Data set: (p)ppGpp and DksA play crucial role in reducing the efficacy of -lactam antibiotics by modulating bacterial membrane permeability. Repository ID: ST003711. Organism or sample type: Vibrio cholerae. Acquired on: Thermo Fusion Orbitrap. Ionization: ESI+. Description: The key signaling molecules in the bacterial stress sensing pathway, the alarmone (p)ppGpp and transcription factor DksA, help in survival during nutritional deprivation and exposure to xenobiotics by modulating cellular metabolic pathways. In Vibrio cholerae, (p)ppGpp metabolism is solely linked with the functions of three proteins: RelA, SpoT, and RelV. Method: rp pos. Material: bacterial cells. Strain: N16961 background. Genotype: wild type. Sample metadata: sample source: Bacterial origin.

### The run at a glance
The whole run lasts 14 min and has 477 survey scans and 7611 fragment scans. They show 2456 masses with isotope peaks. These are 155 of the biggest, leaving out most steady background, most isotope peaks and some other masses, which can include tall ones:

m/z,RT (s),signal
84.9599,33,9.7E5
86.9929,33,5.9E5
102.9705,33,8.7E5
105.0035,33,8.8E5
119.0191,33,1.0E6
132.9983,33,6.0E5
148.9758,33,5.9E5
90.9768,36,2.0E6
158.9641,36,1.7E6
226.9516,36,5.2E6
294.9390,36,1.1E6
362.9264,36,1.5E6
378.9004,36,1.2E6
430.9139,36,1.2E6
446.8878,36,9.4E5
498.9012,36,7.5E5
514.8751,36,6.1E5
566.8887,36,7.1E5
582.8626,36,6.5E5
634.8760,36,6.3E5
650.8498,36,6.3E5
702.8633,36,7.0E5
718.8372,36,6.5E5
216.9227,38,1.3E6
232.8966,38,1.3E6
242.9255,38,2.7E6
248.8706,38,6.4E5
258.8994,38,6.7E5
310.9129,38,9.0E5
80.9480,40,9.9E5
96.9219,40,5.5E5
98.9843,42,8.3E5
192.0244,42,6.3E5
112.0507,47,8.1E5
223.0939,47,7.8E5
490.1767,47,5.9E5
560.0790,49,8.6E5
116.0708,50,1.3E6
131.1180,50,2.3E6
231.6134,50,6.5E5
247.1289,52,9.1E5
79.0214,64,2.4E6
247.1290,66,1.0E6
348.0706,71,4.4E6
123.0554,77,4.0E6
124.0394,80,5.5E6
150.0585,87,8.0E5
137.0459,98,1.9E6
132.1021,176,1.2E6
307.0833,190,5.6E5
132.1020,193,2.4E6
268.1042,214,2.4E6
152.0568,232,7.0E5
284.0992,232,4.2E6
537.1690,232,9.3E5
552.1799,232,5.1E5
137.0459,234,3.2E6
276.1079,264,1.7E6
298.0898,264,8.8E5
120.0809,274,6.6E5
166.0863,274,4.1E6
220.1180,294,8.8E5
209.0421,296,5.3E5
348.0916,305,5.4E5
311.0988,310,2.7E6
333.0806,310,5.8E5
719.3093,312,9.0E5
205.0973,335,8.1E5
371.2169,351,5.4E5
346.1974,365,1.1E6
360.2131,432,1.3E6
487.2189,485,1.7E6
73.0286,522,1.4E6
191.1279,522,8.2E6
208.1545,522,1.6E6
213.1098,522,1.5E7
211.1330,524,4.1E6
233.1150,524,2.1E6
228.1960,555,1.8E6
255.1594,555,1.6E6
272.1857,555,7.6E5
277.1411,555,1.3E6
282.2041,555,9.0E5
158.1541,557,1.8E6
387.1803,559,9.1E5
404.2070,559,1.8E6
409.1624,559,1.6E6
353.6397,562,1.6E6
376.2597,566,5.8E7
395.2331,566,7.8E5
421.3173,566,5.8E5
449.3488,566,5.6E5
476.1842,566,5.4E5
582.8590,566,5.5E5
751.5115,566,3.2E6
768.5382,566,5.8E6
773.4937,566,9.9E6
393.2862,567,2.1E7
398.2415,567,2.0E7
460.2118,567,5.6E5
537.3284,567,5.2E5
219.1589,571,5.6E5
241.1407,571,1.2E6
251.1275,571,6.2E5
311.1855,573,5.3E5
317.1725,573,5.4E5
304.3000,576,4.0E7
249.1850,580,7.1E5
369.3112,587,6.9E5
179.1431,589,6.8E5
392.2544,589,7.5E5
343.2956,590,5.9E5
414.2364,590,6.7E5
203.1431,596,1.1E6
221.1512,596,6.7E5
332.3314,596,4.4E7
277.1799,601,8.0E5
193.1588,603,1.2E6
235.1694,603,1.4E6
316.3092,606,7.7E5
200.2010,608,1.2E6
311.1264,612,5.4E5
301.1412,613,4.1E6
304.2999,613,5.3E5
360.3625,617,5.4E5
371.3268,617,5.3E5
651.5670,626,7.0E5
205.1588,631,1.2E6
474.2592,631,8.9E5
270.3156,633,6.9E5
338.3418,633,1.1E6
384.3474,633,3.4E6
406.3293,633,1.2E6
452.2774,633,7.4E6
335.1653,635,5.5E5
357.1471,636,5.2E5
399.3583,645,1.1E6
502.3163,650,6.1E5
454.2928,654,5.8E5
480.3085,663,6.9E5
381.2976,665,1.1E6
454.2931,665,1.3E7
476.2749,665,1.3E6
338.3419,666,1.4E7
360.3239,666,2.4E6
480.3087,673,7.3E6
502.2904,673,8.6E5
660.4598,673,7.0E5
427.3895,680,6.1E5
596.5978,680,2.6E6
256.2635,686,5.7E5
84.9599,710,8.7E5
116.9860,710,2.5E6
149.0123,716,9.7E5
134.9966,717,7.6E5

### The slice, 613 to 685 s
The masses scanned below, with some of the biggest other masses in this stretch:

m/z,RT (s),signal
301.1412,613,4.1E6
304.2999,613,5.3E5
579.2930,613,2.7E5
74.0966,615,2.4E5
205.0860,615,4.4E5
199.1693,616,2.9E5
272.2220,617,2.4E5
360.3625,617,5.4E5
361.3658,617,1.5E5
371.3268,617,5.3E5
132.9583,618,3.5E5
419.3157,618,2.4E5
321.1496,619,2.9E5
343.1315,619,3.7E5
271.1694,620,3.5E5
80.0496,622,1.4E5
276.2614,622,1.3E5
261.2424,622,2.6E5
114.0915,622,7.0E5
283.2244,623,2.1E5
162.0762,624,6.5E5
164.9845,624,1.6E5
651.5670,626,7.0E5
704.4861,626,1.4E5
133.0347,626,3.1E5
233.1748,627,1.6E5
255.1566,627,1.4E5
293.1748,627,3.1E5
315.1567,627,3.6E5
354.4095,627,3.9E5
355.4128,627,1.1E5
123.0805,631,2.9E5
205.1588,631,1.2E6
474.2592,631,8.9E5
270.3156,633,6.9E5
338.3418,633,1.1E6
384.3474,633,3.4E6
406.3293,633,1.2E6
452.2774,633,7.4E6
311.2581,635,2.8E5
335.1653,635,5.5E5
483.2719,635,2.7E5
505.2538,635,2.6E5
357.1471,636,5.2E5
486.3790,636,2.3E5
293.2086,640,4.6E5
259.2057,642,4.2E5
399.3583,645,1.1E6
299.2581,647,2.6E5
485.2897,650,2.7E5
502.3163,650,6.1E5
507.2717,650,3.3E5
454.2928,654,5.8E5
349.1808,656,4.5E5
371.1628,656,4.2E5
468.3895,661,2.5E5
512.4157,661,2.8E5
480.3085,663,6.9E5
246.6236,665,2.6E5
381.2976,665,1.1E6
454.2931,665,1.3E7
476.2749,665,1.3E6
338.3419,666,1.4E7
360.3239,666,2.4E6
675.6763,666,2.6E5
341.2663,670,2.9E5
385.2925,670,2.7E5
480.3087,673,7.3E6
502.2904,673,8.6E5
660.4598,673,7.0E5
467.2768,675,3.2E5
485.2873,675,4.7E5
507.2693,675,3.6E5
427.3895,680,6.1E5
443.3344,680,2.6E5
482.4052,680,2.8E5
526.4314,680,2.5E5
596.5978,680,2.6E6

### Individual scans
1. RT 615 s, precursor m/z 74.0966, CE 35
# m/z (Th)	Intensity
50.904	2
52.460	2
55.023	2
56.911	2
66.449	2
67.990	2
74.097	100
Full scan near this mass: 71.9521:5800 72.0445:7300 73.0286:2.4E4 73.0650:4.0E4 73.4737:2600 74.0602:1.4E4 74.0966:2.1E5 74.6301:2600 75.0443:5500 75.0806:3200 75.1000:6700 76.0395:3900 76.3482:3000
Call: Best ion formula, uncertain: C4H12N+.

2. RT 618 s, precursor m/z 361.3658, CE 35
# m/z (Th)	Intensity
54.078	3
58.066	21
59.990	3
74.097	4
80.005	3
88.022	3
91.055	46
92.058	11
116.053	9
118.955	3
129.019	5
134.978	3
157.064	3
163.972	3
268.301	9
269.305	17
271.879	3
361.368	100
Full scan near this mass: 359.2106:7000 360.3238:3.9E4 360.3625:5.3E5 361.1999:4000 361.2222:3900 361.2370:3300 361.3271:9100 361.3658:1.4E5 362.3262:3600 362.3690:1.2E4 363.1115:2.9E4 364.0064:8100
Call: Cetalkonium, CCCCCCCCCCCCCCCC[N+](C)(C)Cc1ccccc1 or a close isomer (C25H46N, [M]+). Likely class: Benzene and substituted derivatives. What was isolated is the M+1 isotope of that ion.

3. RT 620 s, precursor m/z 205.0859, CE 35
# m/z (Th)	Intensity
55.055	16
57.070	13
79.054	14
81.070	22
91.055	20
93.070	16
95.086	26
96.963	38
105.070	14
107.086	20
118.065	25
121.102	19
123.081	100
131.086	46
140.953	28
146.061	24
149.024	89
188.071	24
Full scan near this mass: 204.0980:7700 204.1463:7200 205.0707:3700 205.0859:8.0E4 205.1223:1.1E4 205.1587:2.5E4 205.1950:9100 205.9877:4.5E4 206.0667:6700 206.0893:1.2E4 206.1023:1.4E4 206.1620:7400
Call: Tentatively Monobutyl phthalate, CCCCOC(=O)c1ccccc1C(=O)O (C12H14O4, [M+H-H2O]+). Likely class: Benzene and substituted derivatives.
Peak assignments:
  55.055: C4H7+
  57.070: C4H9+
  79.054: C6H7+
  81.070: C6H9+
  91.055: C7H7+
  93.070: C7H9+
  105.070: C8H9+
  107.086: C8H11+ (loss of C4H2O3)
  121.102: C9H13+ (loss of C3O3)
  123.081: C8H11O+ (loss of C4H2O2)
  131.086: C10H11+ (loss of C2H2O3)
  149.024: C8H5O3+ (loss of C4H8)
Chance of each structure for C12H14O4 [M+H-H2O]+:
  Monobutyl phthalate, CCCCOC(=O)c1ccccc1C(=O)O: 0.55
  Diethyl phthalate, CCOC(=O)c1ccccc1C(=O)OCC: 0.04
  other: 0.41

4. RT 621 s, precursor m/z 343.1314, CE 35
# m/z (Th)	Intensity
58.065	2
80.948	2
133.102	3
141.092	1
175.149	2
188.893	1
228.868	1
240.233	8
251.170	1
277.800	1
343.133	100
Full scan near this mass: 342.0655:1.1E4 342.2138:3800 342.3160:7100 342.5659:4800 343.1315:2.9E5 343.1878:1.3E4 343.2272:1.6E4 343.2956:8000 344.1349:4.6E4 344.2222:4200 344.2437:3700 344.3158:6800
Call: Small ions: 141.092 C8H13O2+, 133.102 C10H13+, 58.065 C3H8N+.

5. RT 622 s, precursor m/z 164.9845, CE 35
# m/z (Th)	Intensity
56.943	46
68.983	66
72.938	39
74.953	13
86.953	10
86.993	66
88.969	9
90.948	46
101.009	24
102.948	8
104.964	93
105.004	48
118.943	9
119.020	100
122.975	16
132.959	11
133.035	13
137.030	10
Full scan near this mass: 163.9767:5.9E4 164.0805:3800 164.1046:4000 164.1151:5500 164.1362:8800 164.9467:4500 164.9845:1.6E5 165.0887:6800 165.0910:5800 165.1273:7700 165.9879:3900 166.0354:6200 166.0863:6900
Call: Reads as inorganic or metal-containing ion.

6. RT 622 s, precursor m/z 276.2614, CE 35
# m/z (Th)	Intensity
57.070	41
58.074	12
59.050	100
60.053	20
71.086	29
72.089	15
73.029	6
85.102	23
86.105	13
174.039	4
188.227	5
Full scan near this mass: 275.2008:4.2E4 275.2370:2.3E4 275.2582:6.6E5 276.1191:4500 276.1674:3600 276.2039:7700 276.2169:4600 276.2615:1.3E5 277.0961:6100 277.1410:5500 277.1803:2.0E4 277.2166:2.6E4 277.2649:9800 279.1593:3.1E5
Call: Likely formula C16H34O3 ([M+H]+, ion C16H35O3+). What was isolated is the M+1 isotope of that ion.

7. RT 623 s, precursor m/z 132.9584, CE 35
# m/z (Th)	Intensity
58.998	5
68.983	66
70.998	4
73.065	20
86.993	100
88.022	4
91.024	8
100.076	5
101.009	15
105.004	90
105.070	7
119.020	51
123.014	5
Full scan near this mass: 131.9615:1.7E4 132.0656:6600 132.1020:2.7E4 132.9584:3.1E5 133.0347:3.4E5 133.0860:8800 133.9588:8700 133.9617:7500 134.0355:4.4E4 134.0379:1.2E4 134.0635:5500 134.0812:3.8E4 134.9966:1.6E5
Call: No confident match or formula. The spectrum may be mixed.

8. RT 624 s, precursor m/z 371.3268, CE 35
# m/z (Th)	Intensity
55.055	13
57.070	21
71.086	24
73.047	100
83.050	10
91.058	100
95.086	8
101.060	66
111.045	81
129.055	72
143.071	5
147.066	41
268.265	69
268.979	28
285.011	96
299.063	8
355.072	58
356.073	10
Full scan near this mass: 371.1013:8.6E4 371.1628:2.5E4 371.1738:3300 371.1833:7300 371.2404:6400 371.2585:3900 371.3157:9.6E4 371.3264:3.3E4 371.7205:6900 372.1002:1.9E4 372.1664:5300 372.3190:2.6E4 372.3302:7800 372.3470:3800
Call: Reads as siloxane background ion. The spectrum may be mixed.

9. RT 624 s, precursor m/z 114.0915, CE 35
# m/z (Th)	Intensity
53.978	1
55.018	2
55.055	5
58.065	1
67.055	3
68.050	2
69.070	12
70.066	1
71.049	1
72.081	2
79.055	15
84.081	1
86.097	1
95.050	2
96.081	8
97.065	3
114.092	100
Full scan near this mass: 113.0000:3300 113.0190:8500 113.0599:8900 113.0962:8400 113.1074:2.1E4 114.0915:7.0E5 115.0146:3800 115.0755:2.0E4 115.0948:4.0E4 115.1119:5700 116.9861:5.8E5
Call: Composition C6H12NO+; not identified further.
Peak assignments:
  55.018: C3H3O+ (loss of C3H9N)
  55.055: C4H7+ (loss of C2H5NO)
  58.065: C3H8N+ (loss of C3H4O)
  67.055: C5H7+ (loss of CH5NO)
  68.050: C4H6N+ (loss of C2H6O)
  69.070: C5H9+ (loss of CH3NO)
  70.066: C4H8N+ (loss of C2H4O)
  71.049: C4H7O+ (loss of C2H5N)
  72.081: C4H10N+ (loss of C2H2O)
  79.055: C6H7+ (loss of H2O + NH3)
  84.081: C5H10N+ (loss of CH2O)
  86.097: C5H12N+ (loss of CO)
  96.081: C6H10N+ (loss of H2O)
  97.065: C6H9O+ (loss of NH3)
  114.092: C6H12NO+ precursor

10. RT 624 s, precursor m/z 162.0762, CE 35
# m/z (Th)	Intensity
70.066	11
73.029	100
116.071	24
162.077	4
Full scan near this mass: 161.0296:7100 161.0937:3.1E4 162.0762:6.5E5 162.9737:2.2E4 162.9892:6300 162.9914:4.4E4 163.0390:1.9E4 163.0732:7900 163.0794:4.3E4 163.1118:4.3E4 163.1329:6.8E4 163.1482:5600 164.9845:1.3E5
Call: Composition C6H12NO4+; not identified further.
Peak assignments:
  70.066: C4H8N+ (loss of C2H4O4)
  73.029: C3H5O2+ (loss of C3H7NO2)
  116.071: C5H10NO2+ (loss of CH2O2)
  162.077: C6H12NO4+ precursor

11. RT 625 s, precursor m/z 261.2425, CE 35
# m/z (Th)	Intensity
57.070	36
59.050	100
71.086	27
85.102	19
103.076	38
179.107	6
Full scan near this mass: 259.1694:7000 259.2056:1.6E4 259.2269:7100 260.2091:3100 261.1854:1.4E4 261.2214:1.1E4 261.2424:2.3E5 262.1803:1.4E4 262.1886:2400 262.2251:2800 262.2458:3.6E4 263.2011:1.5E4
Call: Likely formula C15H32O3 ([M+H]+, ion C15H33O3+). Likely class: Organooxygen compounds.
Peak assignments:
  57.070: C4H9+
  59.050: C3H7O+
  71.086: C5H11+
  85.102: C6H13+
  103.076: C5H11O2+
Chance of each structure for C15H32O3 [M+H]+:
  1-[2-(2-methoxyethoxy)ethoxy]decane, CCCCCCCCCCOCCOCCOC: 0.45
  other: 0.55

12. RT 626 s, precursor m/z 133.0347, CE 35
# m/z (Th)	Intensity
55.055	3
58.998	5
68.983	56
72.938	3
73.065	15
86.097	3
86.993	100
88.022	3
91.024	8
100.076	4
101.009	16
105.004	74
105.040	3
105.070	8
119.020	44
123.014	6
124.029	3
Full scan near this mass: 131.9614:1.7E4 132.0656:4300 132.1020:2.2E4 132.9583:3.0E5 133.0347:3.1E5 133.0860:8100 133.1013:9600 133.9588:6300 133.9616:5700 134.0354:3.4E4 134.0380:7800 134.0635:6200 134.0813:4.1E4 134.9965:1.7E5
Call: Reads as magnesium adduct ion (MgC3H9O4+). The spectrum may be mixed.

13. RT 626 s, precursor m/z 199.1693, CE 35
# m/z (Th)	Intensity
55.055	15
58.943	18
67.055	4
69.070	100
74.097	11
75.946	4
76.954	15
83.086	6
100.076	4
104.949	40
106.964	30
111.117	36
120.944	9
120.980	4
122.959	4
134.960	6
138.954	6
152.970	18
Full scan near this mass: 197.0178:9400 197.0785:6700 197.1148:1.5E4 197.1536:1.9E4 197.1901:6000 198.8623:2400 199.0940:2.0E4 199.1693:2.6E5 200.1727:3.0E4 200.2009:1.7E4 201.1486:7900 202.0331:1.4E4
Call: Composition C12H23O2+; not identified further.
Peak assignments:
  55.055: C4H7+
  69.070: C5H9+
  83.086: C6H11+
  111.117: C8H15+ (loss of C4H8O2)

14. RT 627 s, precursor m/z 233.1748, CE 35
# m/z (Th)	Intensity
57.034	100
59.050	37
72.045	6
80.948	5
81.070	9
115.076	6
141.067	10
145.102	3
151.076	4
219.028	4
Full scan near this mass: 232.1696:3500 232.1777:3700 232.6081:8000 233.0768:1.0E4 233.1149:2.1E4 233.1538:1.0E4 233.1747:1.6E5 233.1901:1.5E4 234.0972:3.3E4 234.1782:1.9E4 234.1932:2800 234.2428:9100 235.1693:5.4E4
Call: Composition C12H25O4+; not identified further. A better scan would help confirm this.
Peak assignments:
  57.034: C3H5O+
  59.050: C3H7O+
  81.070: C6H9+
  115.076: C6H11O2+

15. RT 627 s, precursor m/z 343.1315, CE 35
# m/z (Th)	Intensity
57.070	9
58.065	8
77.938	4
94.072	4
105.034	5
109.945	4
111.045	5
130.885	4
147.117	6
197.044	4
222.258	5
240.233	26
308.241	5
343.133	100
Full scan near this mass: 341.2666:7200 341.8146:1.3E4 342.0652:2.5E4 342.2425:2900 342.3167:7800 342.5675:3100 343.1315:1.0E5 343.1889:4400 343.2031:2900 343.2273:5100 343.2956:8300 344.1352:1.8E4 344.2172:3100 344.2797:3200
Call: Small ions: 147.117 C11H15+, 111.045 C6H7O2+, 58.065 C3H8N+, 57.070 C4H9+.

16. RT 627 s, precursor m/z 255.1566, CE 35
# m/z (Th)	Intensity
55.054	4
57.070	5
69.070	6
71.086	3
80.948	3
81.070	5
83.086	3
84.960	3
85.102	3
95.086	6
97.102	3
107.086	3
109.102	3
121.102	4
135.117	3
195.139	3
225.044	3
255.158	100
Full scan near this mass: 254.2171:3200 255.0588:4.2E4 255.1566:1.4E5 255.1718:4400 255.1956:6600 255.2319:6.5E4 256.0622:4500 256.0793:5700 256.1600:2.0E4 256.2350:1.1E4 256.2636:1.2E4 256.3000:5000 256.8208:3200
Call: Composition C12H24NaO4+; not identified further. This ion alone may not settle the call.
Peak assignments:
  55.054: C4H7+
  57.070: C4H9+
  69.070: C5H9+
  71.086: C5H11+
  81.070: C6H9+
  83.086: C6H11+
  85.102: C6H13+
  95.086: C7H11+
  97.102: C7H13+
  107.086: C8H11+
  109.102: C8H13+
  121.102: C9H13+
  135.117: C10H15+
  195.139: C12H19O2+
  255.158: C12H24NaO4+ precursor

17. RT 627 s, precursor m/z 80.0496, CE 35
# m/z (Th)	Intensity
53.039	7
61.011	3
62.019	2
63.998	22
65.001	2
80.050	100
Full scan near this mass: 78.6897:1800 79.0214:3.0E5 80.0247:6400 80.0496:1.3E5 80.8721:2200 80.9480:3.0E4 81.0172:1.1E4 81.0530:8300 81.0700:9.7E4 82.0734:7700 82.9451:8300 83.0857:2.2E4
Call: Best ion formula, uncertain: C5H6N+.

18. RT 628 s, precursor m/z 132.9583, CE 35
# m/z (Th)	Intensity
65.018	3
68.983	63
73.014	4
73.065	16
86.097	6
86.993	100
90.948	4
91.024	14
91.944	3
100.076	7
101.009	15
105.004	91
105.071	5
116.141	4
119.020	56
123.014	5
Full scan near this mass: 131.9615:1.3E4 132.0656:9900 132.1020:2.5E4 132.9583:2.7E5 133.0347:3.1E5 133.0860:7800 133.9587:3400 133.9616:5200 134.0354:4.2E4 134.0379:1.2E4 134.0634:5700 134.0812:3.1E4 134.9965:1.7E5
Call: Not annotated. The spectrum may be mixed.

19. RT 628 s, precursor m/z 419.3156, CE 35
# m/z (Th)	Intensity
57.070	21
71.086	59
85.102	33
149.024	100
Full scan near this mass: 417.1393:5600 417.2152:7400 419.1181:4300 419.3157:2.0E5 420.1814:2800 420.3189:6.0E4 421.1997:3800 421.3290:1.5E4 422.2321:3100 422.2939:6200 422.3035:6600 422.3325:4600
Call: C26H43O4+ fits the precursor's mass; [M+H]+ of C26H42O4. Structure not assigned.
Peak assignments:
  57.070: C4H9+
  71.086: C5H11+
  85.102: C6H13+
  149.024: C8H5O3+

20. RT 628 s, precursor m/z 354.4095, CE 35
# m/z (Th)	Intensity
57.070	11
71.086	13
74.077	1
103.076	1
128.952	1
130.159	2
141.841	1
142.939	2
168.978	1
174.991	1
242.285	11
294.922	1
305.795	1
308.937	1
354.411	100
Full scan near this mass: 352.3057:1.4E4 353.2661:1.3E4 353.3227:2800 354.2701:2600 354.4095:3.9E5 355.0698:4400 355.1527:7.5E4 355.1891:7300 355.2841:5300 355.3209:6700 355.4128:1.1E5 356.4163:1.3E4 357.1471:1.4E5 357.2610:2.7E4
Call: Composition C24H52N+; not identified further. Likely class: Organonitrogen compounds.
Peak assignments:
  57.070: C4H9+
  71.086: C5H11+
  130.159: C8H20N+
  242.285: C16H36N+
  354.411: C24H52N+ precursor

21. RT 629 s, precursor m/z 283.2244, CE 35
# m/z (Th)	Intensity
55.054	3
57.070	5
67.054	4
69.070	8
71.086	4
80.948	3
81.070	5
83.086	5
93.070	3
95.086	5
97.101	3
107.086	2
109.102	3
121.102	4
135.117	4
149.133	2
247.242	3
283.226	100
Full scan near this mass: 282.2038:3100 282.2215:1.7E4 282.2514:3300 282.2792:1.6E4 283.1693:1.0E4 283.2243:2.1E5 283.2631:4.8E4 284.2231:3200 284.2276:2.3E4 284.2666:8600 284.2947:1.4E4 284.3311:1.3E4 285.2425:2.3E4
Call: Likely formula C15H32O3 ([M+Na]+, ion C15H32NaO3+). Likely class: Organooxygen compounds. This ion alone may not settle the call.
Peak assignments:
  55.054: C4H7+
  57.070: C4H9+
  67.054: C5H7+
  69.070: C5H9+
  71.086: C5H11+
  81.070: C6H9+
  83.086: C6H11+
  93.070: C7H9+
  95.086: C7H11+
  97.101: C7H13+
  107.086: C8H11+
  109.102: C8H13+
  121.102: C9H13+
  135.117: C10H15+
  149.133: C11H17+
  283.226: C15H32NaO3+ precursor

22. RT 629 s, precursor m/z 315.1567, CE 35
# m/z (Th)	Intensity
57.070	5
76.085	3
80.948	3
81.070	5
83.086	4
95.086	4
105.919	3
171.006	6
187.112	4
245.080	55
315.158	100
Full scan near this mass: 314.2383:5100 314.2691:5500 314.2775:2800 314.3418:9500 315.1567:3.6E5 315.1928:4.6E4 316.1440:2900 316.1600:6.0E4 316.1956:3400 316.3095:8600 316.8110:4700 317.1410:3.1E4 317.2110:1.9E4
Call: Likely formula C17H24O4 ([M+Na]+, ion C17H24NaO4+).
Peak assignments:
  57.070: C4H9+
  81.070: C6H9+
  83.086: C6H11+
  95.086: C7H11+
  187.112: C13H15O+
  245.080: C12H14NaO4+ (loss of C5H10)
  315.158: C17H24NaO4+ precursor

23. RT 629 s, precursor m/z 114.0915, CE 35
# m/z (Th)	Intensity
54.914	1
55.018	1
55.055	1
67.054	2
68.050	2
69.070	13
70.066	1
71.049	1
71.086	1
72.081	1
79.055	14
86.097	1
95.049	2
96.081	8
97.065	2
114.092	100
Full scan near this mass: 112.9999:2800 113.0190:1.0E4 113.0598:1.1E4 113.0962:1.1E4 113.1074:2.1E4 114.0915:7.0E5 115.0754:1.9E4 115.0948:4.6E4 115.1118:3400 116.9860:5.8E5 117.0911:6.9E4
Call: Composition C6H12NO+; not identified further.
Peak assignments:
  55.018: C3H3O+ (loss of C3H9N)
  55.055: C4H7+ (loss of C2H5NO)
  67.054: C5H7+ (loss of CH5NO)
  68.050: C4H6N+ (loss of C2H6O)
  69.070: C5H9+ (loss of CH3NO)
  70.066: C4H8N+ (loss of C2H4O)
  71.049: C4H7O+ (loss of C2H5N)
  71.086: C5H11+ (loss of HNCO)
  72.081: C4H10N+ (loss of C2H2O)
  79.055: C6H7+ (loss of H2O + NH3)
  86.097: C5H12N+ (loss of CO)
  96.081: C6H10N+ (loss of H2O)
  97.065: C6H9O+ (loss of NH3)
  114.092: C6H12NO+ precursor

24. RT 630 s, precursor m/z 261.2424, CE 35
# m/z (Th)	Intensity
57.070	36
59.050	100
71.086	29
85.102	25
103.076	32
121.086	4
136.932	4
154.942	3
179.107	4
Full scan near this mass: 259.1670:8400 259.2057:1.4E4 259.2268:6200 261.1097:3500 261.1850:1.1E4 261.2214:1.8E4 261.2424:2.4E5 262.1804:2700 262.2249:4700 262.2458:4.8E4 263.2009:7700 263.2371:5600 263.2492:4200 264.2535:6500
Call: Likely formula C15H32O3 ([M+H]+, ion C15H33O3+). Likely class: Organooxygen compounds.
Peak assignments:
  57.070: C4H9+
  59.050: C3H7O+
  71.086: C5H11+
  85.102: C6H13+
  103.076: C5H11O2+
  121.086: C5H13O3+
Chance of each structure for C15H32O3 [M+H]+:
  1-[2-(2-methoxyethoxy)ethoxy]decane, CCCCCCCCCCOCCOCCOC: 0.45
  other: 0.55

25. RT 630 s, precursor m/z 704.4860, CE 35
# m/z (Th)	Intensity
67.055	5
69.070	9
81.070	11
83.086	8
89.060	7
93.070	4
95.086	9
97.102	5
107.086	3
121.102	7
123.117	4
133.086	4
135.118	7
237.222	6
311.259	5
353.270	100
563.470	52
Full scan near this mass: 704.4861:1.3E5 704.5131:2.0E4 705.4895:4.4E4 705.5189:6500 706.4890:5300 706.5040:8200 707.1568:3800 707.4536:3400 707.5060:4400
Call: Best ion formula, uncertain: C37H71NO9P+. Likely class: Glycerophospholipids.
Peak assignments:
  67.055: C5H7+
  69.070: C5H9+
  81.070: C6H9+
  83.086: C6H11+
  95.086: C7H11+
  97.102: C7H13+
  121.102: C9H13+
  123.117: C9H15+
  135.118: C10H15+
  237.222: C16H29O+
  311.259: C19H35O3+
  353.270: C21H37O4+
  563.470: C35H63O5+

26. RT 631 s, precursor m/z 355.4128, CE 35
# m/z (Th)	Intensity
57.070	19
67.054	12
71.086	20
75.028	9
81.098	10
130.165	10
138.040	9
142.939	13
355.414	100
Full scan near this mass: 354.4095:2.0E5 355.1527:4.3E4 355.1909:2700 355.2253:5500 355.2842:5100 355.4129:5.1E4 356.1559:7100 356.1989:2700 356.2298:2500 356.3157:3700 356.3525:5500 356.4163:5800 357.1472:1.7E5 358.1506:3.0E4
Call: Composition C24H52N+; not identified further. What was isolated is the M+1 isotope of that ion. The spectrum may be mixed.

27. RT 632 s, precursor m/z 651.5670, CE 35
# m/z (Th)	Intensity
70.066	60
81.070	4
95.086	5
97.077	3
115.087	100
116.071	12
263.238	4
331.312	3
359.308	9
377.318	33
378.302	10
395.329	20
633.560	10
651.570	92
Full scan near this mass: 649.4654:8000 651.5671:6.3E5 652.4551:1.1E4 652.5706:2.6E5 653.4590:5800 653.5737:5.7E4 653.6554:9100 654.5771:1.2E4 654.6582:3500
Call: Likely formula C39H74N2O5 ([M+H]+, ion C39H75N2O5+).
Peak assignments:
  70.066: C4H8N+
  81.070: C6H9+
  95.086: C7H11+
  115.087: C5H11N2O+
  116.071: C5H10NO2+
  377.318: C23H41N2O2+
  378.302: C23H40NO3+
  395.329: C23H43N2O3+
  633.560: C39H73N2O4+ (loss of H2O)
  651.570: C39H75N2O5+ precursor
Chance of each structure for C39H74N2O5 [M+H]+:
  CCCCCCC=CCCCCCCCC(CC(=O)NC(CCCN)C(=O)O)OC(=O)CCCCCCCCCCCCCCC (in silico): 0.13
  CCCCCCCCC=CC(CCCCCCC(=O)NC(CCCN)C(=O)O)OC(=O)CCCCCCCCCCCCCCC: 0.06
  other: 0.81

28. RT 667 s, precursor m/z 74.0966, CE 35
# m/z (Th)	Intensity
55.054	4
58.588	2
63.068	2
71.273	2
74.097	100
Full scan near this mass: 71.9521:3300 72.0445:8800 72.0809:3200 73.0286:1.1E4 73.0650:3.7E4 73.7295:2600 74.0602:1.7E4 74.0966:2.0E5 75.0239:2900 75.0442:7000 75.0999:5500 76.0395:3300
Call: Best ion formula, uncertain: C4H12N+. A better scan would help confirm this.

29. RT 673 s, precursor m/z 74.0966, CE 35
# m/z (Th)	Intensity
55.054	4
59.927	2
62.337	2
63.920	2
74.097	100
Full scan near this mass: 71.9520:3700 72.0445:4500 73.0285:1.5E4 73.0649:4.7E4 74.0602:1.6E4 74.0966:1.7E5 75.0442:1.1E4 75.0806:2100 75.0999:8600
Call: Best ion formula, uncertain: C4H12N+.

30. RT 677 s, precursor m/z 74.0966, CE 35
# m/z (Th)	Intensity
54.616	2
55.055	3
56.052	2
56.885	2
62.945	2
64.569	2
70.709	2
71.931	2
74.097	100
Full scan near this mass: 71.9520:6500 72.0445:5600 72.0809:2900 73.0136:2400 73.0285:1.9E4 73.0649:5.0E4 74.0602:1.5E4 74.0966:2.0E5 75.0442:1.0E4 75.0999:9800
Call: Best ion formula, uncertain: C4H12N+.

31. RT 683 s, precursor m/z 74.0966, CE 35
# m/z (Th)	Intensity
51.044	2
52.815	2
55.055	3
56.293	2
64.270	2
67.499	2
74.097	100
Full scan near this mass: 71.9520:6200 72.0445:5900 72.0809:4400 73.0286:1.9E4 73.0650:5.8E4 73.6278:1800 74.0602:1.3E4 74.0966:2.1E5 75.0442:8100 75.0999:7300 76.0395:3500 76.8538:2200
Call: Best ion formula, uncertain: C4H12N+. A better scan would help confirm this.

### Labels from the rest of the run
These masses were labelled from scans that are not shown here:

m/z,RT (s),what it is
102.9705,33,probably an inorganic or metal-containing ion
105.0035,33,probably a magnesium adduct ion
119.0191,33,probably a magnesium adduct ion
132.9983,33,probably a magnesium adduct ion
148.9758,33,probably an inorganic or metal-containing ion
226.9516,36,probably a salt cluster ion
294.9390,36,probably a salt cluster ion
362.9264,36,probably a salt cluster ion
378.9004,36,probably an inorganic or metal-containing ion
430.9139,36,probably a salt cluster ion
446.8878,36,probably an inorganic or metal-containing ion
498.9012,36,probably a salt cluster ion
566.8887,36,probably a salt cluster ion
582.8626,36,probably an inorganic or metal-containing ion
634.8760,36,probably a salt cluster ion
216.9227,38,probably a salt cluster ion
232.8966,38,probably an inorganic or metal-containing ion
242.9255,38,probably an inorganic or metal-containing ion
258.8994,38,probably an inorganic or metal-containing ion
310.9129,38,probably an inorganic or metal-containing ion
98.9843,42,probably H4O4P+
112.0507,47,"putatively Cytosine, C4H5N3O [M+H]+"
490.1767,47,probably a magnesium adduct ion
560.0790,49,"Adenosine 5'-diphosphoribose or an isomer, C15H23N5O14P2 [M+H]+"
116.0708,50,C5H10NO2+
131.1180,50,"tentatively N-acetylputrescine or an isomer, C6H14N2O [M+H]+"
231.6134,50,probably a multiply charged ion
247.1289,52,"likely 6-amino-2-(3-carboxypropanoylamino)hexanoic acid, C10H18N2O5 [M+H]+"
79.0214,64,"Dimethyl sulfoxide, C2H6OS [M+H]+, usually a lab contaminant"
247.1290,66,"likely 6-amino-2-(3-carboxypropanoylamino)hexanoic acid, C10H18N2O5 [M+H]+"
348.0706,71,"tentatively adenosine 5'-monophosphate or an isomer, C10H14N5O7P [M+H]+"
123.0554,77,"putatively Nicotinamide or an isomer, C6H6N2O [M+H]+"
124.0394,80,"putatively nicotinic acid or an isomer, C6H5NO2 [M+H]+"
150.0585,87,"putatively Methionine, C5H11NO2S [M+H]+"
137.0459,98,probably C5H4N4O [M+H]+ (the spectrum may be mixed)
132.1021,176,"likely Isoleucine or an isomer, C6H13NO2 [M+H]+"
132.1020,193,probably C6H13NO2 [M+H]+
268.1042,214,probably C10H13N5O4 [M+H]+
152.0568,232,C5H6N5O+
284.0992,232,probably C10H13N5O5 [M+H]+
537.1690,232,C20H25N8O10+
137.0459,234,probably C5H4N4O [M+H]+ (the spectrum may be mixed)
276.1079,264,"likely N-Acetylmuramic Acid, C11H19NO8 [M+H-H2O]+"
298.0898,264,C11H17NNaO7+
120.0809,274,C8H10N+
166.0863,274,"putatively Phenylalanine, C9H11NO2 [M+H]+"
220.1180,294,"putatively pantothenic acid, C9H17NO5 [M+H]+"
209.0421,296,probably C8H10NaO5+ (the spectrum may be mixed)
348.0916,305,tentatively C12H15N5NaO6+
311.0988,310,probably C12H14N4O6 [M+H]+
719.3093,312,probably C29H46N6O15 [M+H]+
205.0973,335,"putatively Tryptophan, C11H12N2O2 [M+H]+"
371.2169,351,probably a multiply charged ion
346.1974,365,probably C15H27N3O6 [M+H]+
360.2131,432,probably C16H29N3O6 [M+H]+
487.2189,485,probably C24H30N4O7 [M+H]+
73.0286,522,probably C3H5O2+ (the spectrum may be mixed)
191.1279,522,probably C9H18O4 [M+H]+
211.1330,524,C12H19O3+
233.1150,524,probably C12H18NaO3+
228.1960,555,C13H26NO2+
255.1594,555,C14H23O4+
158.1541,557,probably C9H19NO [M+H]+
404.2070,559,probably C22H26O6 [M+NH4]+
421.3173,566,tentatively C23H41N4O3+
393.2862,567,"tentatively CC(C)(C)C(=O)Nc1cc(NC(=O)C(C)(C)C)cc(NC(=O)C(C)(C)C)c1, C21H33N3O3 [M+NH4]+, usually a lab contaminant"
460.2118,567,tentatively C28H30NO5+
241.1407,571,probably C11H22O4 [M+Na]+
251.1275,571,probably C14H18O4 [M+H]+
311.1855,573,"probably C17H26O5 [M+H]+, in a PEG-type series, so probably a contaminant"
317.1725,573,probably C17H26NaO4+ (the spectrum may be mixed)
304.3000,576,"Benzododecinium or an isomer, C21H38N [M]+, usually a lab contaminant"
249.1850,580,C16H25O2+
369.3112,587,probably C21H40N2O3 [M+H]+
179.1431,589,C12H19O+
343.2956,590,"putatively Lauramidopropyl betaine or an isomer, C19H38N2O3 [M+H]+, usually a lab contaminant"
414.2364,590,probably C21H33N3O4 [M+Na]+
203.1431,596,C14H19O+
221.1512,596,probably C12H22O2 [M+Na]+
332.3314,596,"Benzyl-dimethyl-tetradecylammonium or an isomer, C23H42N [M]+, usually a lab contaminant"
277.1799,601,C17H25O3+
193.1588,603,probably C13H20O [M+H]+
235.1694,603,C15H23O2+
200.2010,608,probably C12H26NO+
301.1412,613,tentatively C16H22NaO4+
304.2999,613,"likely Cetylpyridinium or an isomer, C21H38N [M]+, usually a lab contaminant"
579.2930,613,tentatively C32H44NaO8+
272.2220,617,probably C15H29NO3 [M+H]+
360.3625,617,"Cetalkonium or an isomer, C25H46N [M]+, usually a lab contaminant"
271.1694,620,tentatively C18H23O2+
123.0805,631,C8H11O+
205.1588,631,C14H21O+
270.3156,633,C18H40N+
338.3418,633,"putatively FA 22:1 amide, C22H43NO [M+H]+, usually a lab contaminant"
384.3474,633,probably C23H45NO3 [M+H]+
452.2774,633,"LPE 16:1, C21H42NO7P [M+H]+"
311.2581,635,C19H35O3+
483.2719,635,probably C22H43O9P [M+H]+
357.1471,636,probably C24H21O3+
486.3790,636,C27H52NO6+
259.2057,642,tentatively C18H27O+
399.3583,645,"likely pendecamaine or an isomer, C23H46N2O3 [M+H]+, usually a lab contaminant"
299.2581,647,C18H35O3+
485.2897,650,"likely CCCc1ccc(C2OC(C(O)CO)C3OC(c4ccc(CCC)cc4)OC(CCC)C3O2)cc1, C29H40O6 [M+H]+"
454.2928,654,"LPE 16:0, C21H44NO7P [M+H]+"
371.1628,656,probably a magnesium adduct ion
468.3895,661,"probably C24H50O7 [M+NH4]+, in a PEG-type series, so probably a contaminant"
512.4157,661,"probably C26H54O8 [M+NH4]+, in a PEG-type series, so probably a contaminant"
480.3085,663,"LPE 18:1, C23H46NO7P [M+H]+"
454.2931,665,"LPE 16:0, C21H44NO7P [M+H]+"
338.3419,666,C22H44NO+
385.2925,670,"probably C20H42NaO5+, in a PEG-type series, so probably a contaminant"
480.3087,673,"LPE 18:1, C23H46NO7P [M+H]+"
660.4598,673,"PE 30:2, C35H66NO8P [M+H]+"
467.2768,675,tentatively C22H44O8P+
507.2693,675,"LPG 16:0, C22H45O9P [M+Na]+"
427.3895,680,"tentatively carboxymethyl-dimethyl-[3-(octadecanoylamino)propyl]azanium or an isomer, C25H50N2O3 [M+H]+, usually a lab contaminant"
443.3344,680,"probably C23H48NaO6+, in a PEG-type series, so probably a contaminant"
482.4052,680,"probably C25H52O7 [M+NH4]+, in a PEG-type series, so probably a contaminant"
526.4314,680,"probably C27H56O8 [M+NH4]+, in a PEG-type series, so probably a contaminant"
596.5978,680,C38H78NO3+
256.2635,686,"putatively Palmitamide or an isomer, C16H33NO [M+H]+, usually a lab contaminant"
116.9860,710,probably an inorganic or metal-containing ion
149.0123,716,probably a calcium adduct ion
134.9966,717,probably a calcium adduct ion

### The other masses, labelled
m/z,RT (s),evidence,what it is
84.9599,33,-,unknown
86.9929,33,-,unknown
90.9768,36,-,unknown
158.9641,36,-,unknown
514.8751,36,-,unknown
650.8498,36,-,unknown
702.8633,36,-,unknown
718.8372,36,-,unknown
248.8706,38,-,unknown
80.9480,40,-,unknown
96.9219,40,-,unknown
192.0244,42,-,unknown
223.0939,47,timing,probably [2M+H]+ of the molecule that gives 112.0507 (putatively Cytosine)
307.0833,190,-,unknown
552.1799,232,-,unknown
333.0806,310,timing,probably [M+Na]+ of the molecule that gives 311.0988 (C12H14N4O6)
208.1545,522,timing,probably [M+NH4]+ of the molecule that gives 191.1279 (C9H18O4)
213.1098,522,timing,probably [M+Na]+ of the molecule that gives 191.1279 (C9H18O4)
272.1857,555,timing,probably [M+NH4]+ of the molecule that gives 255.1594 (C14H22O4)
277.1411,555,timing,probably [M+Na]+ of the molecule that gives 255.1594 (C14H22O4)
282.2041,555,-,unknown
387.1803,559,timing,probably [M+H]+ of the molecule that gives 404.2070 (C22H26O6)
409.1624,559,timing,probably [M+Na]+ of the molecule that gives 404.2070 (C22H26O6)
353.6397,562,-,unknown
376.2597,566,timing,"probably [M+H]+ of the molecule that gives 393.2862 (C21H33N3O3), usually a lab contaminant"
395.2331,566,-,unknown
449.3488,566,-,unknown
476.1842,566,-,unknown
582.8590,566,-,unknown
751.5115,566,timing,"probably [2M+H]+ of the molecule that gives 393.2862 (C21H33N3O3), usually a lab contaminant"
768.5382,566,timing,"probably [2M+NH4]+ of the molecule that gives 393.2862 (C21H33N3O3), usually a lab contaminant"
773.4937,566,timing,"probably [2M+Na]+ of the molecule that gives 393.2862 (C21H33N3O3), usually a lab contaminant"
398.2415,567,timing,"probably [M+Na]+ of the molecule that gives 393.2862 (C21H33N3O3), usually a lab contaminant"
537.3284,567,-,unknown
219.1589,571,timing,probably [M+H]+ of the molecule that gives 241.1407 (C11H22O4)
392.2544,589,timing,probably [M+H]+ of the molecule that gives 414.2364 (C21H33N3O4)
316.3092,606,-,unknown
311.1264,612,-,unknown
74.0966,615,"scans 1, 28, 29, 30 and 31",tentatively C4H12N+
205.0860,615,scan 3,"tentatively Monobutyl phthalate, C12H14O4 [M+H-H2O]+, usually a lab contaminant"
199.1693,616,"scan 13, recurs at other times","C12H23O2+ (perhaps background, or a peak's tail)"
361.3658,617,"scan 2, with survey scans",probably an isotope peak of 360.3625
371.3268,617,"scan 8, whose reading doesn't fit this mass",unknown
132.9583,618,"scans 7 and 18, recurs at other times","unknown (perhaps background, or a peak's tail)"
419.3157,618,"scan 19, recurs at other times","probably C26H42O4 [M+H]+ (perhaps background, or a peak's tail)"
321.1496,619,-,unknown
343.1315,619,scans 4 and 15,unknown
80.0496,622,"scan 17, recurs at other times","tentatively C5H6N+ (perhaps background, or a peak's tail)"
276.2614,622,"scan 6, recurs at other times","perhaps an isotope peak of C16H35O3+ (perhaps background, or a peak's tail)"
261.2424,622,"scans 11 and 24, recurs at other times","probably C15H32O3 [M+H]+ (perhaps background, or a peak's tail)"
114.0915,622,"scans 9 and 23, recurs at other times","C6H12NO+ (perhaps background, or a peak's tail)"
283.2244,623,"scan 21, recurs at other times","probably C15H32O3 [M+Na]+ (perhaps background, or a peak's tail)"
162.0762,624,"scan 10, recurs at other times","C6H12NO4+ (perhaps background, or a peak's tail)"
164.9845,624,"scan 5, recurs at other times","probably an inorganic or metal-containing ion (perhaps background, or a peak's tail)"
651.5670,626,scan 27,probably C39H74N2O5 [M+H]+
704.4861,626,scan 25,tentatively C37H71NO9P+
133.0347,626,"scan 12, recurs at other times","probably a magnesium adduct ion (perhaps background, or a peak's tail)"
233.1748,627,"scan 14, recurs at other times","probably C12H25O4+ (perhaps background, or a peak's tail)"
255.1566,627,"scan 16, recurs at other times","probably C12H24NaO4+ (perhaps background, or a peak's tail)"
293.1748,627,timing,probably [M+H]+ of the molecule that gives 315.1567 (C17H24O4)
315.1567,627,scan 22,probably C17H24O4 [M+Na]+
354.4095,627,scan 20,C24H52N+
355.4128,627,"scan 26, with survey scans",probably an isotope peak of 354.4095
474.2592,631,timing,probably [M+Na]+ of the molecule that gives 452.2774 (LPE 16:1)
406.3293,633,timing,probably [M+Na]+ of the molecule that gives 384.3474 (C23H45NO3)
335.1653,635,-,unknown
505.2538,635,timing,probably [M+Na]+ of the molecule that gives 483.2719 (C22H43O9P)
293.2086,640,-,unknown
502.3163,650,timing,probably [M+NH4]+ of the molecule that gives 485.2897 (C29H40O6)
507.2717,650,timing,probably [M+Na]+ of the molecule that gives 485.2897 (C29H40O6)
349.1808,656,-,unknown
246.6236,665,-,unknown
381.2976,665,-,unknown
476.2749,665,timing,probably [M+Na]+ of the molecule that gives 454.2931 (LPE 16:0)
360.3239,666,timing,probably [M+Na]+ of the molecule that gives 338.3419 (C22H43NO)
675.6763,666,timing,probably [2M+H]+ of the molecule that gives 338.3419 (C22H43NO)
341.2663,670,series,"likely a PEG-type polymer or detergent, one of a series with steps of C2H4O"
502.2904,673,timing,probably [M+Na]+ of the molecule that gives 480.3087 (LPE 18:1)
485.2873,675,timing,probably [M+H]+ of the molecule that gives 507.2693 (LPG 16:0)
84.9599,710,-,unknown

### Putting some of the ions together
- At 47 s, 2 masses probably come from one molecule, putatively Cytosine (C4H5N3O): 112.0507 [M+H]+ and 223.0939 [2M+H]+.
- At 310 s, 2 masses probably come from one molecule, C12H14N4O6: 311.0988 [M+H]+ and 333.0806 [M+Na]+.
- At 522 s, 3 masses probably come from one molecule, C9H18O4: 191.1279 [M+H]+, 213.1098 [M+Na]+ and 208.1545 [M+NH4]+.
- At 555 s, 3 masses probably come from one molecule, C14H22O4: 255.1594 [M+H]+, 277.1411 [M+Na]+ and 272.1857 [M+NH4]+.
- At 559 s, 3 masses probably come from one molecule, C22H26O6: 404.2070 [M+NH4]+, 387.1803 [M+H]+ and 409.1624 [M+Na]+.
- At 567 s, 6 masses probably come from one molecule, tentatively CC(C)(C)C(=O)Nc1cc(NC(=O)C(C)(C)C)cc(NC(=O)C(C)(C)C)c1 (C21H33N3O3), usually a lab contaminant: 393.2862 [M+NH4]+, 376.2597 [M+H]+, 398.2415 [M+Na]+, 751.5115 [2M+H]+, 773.4937 [2M+Na]+ and 768.5382 [2M+NH4]+.
- At 571 s, 2 masses probably come from one molecule, C11H22O4: 241.1407 [M+Na]+ and 219.1589 [M+H]+.
- At 590 s, 2 masses probably come from one molecule, C21H33N3O4: 414.2364 [M+Na]+ and 392.2544 [M+H]+.
- At 627 s, 2 masses probably come from one molecule, C17H24O4: 315.1567 [M+Na]+ and 293.1748 [M+H]+.
- At 633 s, 2 masses probably come from one molecule, LPE 16:1 (C21H42NO7P): 452.2774 [M+H]+ and 474.2592 [M+Na]+.
- At 633 s, 2 masses probably come from one molecule, C23H45NO3: 384.3474 [M+H]+ and 406.3293 [M+Na]+.
- At 635 s, 2 masses probably come from one molecule, C22H43O9P: 483.2719 [M+H]+ and 505.2538 [M+Na]+.
- At 650 s, 3 masses probably come from one molecule, likely CCCc1ccc(C2OC(C(O)CO)C3OC(c4ccc(CCC)cc4)OC(CCC)C3O2)cc1 (C29H40O6): 485.2897 [M+H]+, 507.2717 [M+Na]+ and 502.3163 [M+NH4]+.
- At 665 s, 2 masses probably come from one molecule, LPE 16:0 (C21H44NO7P): 454.2931 [M+H]+ and 476.2749 [M+Na]+.
- At 666 s, 3 masses probably come from one molecule, C22H43NO: 338.3419 [M+H]+, 360.3239 [M+Na]+ and 675.6763 [2M+H]+.
- At 673 s, 2 masses probably come from one molecule, LPE 18:1 (C23H46NO7P): 480.3087 [M+H]+ and 502.2904 [M+Na]+.
- At 675 s, 2 masses probably come from one molecule, LPG 16:0 (C22H45O9P): 507.2693 [M+Na]+ and 485.2873 [M+H]+.